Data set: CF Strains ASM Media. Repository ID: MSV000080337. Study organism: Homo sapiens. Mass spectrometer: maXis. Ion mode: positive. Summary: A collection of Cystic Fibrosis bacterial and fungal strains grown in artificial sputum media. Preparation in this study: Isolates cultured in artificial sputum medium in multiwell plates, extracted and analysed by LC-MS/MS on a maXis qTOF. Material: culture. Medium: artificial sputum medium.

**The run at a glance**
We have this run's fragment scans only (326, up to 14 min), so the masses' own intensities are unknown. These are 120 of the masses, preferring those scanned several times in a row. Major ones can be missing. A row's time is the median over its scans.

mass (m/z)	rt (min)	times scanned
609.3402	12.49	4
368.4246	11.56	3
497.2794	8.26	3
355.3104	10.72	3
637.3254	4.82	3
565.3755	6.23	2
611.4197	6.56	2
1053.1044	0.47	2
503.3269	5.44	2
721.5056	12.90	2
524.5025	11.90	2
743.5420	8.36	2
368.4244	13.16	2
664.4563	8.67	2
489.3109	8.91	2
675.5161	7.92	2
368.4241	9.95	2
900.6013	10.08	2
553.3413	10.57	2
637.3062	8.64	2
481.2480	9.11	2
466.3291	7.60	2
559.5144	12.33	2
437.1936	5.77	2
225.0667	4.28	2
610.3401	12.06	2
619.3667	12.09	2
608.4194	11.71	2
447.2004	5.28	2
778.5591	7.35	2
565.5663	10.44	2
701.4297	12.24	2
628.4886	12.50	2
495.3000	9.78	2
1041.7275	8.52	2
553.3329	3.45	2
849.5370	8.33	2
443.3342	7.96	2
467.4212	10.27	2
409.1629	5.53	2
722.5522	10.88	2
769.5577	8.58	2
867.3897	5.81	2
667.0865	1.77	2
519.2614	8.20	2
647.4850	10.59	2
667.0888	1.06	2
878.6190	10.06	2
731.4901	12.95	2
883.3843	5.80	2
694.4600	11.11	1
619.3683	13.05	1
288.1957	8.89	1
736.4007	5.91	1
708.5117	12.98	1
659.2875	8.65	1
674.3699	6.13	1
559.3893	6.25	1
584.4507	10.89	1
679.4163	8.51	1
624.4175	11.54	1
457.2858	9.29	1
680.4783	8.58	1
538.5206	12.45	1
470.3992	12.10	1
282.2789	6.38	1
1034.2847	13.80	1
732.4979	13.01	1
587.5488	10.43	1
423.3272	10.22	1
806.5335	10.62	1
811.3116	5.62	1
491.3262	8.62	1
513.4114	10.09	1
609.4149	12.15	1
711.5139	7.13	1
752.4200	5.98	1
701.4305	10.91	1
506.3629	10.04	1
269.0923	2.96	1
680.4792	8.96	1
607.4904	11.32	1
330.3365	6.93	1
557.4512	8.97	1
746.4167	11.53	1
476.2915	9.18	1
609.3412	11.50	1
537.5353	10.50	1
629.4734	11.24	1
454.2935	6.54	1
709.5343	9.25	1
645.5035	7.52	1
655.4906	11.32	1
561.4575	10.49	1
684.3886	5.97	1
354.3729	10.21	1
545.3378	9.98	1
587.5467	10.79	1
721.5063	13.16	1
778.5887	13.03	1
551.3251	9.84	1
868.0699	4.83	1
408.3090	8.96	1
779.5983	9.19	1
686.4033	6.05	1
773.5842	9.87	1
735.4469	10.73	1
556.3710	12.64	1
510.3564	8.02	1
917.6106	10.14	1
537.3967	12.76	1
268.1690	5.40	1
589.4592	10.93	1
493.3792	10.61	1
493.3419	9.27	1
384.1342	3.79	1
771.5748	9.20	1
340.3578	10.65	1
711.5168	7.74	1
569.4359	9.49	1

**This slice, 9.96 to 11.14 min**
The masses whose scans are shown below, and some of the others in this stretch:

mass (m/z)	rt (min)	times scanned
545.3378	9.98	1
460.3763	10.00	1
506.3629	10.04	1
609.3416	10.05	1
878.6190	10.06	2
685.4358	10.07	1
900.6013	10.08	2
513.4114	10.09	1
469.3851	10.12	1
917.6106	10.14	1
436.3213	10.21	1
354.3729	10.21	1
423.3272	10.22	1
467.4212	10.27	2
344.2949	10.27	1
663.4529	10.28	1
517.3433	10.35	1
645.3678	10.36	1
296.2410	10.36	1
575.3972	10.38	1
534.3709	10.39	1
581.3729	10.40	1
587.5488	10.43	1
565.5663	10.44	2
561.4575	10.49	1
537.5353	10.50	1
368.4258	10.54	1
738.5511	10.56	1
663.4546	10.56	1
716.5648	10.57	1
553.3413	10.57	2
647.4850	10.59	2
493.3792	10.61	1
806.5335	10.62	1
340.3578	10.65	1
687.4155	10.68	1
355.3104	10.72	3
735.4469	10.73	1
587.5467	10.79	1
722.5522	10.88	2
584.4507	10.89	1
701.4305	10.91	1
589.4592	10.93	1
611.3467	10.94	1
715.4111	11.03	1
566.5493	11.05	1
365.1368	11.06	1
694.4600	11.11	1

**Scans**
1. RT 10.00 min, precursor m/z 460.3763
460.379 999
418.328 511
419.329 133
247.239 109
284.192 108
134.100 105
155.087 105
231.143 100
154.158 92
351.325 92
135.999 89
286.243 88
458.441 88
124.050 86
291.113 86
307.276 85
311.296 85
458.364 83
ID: Ion formula C27H51NNaO3+; adduct and structure open. This ion alone may not settle the call.

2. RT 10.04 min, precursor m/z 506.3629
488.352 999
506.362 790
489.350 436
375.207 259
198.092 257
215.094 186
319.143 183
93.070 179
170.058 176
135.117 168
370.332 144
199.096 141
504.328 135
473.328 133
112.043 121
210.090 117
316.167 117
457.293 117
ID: Ion formula probably C26H53NO6P+. A better scan would help confirm this. Confidence 0.76.

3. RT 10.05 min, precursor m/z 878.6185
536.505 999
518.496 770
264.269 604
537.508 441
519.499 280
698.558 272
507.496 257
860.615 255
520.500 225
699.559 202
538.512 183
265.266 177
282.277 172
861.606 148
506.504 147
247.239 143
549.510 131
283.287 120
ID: A weak lead: Hex2Cer 34:1;O3, C46H87NO14, [M+H]+. A better scan would help confirm this. Confidence 0.83.

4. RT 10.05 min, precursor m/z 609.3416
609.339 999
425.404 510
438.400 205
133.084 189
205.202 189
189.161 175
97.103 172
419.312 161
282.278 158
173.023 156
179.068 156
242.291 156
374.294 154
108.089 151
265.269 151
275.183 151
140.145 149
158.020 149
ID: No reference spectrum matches. Formula: undetermined. Low-mass fragments fit 140.145 C9H18N+.

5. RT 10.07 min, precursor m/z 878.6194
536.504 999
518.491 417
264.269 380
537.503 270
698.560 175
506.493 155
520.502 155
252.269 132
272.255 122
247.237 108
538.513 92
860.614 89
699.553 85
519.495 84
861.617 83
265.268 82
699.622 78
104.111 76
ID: A weak lead: Hex2Cer 34:1;O3, C46H87NO14, [M+H]+. Confidence 0.82.

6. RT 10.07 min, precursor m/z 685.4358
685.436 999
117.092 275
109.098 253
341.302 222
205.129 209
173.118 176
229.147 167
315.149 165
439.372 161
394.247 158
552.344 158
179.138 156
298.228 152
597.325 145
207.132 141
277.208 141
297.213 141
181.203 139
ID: Ion formula C42H63NaO4P+; adduct and structure open. This ion alone may not settle the call.

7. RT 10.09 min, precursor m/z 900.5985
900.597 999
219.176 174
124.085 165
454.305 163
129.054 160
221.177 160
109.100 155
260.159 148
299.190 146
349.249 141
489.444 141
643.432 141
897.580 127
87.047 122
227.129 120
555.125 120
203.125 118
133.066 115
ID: Elutes with scan 3, and the two masses fit one molecule, C46H87NO14, as [M+H]+ there and [M+Na]+ here. The ion is then C46H87NNaO14+.

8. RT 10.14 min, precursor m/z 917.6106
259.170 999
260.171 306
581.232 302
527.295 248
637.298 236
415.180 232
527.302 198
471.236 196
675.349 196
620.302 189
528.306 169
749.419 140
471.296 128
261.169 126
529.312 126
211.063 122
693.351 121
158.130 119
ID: Tentatively CC(C)(C)c1cc(CCC(=O)OCC(CO)(COC(=O)CCc2cc(C(C)(C)C)c(O)c(C(C)(C)C)c2)COC(=O)CCc2cc(C(C)(C)C)c(O)c(C(C)(C)C)c2)cc(C(C)(C)C)c1O (C56H84O10, [M+H]+). A better scan would help confirm this. Confidence 0.65.
Structure candidates for C56H84O10 [M+H]+, most likely first:
  CC(C)(C)c1cc(CCC(=O)OCC(CO)(COC(=O)CCc2cc(C(C)(C)C)c(O)c(C(C)(C)C)c2)COC(=O)CCc2cc(C(C)(C)C)c(O)c(C(C)(C)C)c2)cc(C(C)(C)C)c1O: 65%
  other: 35%

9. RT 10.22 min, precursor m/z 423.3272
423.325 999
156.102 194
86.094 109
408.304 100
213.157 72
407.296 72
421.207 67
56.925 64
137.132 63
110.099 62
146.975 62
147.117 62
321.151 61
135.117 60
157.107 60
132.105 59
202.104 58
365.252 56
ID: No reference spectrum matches. Formula: undetermined. Low-mass fragments fit 147.117 C11H15+, 137.132 C10H17+, 135.117 C10H15+.

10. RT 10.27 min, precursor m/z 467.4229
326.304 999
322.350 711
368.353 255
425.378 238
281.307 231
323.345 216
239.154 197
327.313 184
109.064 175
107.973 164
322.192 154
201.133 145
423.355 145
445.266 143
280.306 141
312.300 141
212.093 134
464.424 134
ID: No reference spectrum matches. Formula candidates: C28H55N2O3+ 0.14. Losses from the precursor: C3H6 to 425.378.

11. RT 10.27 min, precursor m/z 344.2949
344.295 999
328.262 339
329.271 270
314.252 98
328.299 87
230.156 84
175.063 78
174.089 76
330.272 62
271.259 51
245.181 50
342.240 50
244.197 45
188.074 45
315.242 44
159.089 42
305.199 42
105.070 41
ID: Ion formula probably C23H38NO+. A better scan would help confirm this.

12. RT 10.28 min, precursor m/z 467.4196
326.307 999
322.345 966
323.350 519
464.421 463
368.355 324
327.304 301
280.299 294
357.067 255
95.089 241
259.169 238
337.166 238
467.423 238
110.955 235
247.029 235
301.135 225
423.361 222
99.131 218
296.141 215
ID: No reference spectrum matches. Formula: undetermined.

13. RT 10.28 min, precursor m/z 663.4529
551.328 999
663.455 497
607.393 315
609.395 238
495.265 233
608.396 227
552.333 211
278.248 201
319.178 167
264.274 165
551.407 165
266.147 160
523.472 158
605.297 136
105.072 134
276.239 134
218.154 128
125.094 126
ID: Ion formula C42H64O4P+; adduct and structure open. A better scan would help confirm this.

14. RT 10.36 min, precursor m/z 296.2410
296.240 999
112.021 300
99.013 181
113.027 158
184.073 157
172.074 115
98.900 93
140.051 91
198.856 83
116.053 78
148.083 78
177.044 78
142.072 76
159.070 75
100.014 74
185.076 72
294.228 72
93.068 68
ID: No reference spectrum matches. Formula candidates: C18H34NS+ 0.37.

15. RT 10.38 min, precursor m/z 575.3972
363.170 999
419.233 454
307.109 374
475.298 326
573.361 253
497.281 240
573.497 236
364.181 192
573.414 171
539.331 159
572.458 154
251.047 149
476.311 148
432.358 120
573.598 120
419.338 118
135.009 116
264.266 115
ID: Ion formula probably C33H56N2O4P+. This ion alone may not settle the call. Confidence 0.70.

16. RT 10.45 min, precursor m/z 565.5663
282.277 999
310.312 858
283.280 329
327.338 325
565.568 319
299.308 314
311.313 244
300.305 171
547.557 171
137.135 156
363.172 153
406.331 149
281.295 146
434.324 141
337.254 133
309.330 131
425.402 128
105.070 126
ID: Ion formula probably C36H73N2O2+.

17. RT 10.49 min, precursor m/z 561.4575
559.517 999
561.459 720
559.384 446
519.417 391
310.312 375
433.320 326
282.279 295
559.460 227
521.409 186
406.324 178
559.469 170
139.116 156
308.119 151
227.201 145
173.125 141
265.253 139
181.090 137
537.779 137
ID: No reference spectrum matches. Formula: undetermined.

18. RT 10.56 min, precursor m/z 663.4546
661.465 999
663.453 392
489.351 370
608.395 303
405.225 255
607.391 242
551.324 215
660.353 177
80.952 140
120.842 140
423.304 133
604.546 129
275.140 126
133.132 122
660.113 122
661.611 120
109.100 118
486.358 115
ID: Ion formula probably C42H64O4P+. Some main peaks are unassigned, so the spectrum may be mixed.

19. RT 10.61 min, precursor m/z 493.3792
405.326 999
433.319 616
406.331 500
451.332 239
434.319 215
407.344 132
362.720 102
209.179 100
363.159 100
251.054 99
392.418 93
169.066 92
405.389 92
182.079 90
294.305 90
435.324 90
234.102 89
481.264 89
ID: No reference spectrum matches. Formula candidates: C32H49N2O2+ 0.36. Losses from the precursor: C3H6 to 451.332.

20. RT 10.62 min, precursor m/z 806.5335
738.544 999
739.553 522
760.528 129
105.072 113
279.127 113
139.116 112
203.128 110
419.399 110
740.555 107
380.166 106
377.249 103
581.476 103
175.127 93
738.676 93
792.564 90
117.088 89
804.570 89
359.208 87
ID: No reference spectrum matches. Formula: undetermined. Losses from the precursor: CH2O2 to 760.528.

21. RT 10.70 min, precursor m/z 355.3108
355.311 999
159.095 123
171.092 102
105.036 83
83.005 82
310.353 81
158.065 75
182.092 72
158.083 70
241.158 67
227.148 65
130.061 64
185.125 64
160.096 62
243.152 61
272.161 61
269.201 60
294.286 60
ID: Ion formula probably C24H39N2+. A better scan would help confirm this.

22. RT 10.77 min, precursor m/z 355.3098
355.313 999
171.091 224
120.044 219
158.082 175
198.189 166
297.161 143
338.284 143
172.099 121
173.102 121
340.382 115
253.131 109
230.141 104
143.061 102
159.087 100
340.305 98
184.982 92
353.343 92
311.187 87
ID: Ion formula probably C24H39N2+. A better scan would help confirm this.

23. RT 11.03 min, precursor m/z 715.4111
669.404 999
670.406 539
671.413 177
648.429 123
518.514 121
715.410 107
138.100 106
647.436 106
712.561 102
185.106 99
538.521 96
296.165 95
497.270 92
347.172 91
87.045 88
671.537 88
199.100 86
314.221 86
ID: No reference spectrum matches. Formula: undetermined. Losses from the precursor: CH2O2 to 669.404. Low-mass fragments fit 87.045 C4H7O2+.

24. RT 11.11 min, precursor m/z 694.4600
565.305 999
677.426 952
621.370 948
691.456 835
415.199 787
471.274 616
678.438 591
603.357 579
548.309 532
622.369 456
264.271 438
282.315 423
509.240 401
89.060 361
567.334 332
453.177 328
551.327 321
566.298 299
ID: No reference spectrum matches. Formula: undetermined. Low-mass fragments fit 89.060 C4H9O2+. Commonly read as 89.060 (polyethylene glycol unit), though other structures fit.

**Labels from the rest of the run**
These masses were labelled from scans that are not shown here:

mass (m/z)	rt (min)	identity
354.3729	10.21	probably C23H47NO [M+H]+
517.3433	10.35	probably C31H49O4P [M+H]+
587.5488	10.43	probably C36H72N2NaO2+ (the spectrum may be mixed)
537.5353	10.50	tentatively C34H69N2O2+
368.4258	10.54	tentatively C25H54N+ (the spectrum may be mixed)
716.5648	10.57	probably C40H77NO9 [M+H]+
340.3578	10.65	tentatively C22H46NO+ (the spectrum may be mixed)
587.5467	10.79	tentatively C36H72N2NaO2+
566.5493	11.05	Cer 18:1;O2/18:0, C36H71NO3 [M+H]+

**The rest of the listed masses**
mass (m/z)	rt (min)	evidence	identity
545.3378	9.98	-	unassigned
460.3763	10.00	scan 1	probably C27H51NNaO3+
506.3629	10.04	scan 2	tentatively C26H53NO6P+
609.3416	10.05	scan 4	unassigned
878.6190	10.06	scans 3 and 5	tentatively Hex2Cer 34:1;O3, C46H87NO14 [M+H]+
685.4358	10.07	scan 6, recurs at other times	probably C42H63NaO4P+ (perhaps background, or a peak's tail)
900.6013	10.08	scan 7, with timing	probably [M+Na]+ of the molecule that gives 878.6190 (tentatively Hex2Cer 34:1;O3)
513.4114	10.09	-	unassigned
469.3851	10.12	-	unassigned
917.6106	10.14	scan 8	tentatively CC(C)(C)c1cc(CCC(=O)OCC(CO)(COC(=O)CCc2cc(C(C)(C)C)c(O)c(C(C)(C)C)c2)COC(=O)CCc2cc(C(C)(C)C)c(O)c(C(C)(C)C)c2)cc(C(C)(C)C)c1O, C56H84O10 [M+H]+, usually a lab contaminant
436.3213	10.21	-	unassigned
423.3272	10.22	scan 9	unassigned
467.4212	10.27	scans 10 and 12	unassigned
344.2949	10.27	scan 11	tentatively C23H38NO+
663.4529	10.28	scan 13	probably C42H64O4P+
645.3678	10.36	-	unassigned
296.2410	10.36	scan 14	unassigned
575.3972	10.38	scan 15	tentatively C33H56N2O4P+
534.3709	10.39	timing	probably [M+NH4]+ of the molecule that gives 517.3433 (C31H49O4P)
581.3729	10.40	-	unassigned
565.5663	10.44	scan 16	tentatively C36H73N2O2+
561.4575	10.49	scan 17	unassigned
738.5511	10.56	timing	probably [M+Na]+ of the molecule that gives 716.5648 (C40H77NO9)
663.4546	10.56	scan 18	tentatively C42H64O4P+ (the spectrum may be mixed)
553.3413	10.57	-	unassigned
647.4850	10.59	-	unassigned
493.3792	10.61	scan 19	unassigned
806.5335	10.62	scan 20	unassigned
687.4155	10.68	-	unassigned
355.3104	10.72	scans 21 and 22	tentatively C24H39N2+
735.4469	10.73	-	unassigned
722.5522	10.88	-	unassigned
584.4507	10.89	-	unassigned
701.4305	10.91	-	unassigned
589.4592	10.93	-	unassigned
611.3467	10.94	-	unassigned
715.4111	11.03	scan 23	unassigned
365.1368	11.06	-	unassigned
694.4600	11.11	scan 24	unassigned

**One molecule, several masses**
- At 10.06 min, 2 masses probably come from one molecule, tentatively Hex2Cer 34:1;O3 (C46H87NO14): 878.6190 [M+H]+ and 900.6013 [M+Na]+.
- At 10.35 min, 2 masses probably come from one molecule, C31H49O4P: 517.3433 [M+H]+ and 534.3709 [M+NH4]+.
- At 10.57 min, 2 masses probably come from one molecule, C40H77NO9: 716.5648 [M+H]+ and 738.5511 [M+Na]+.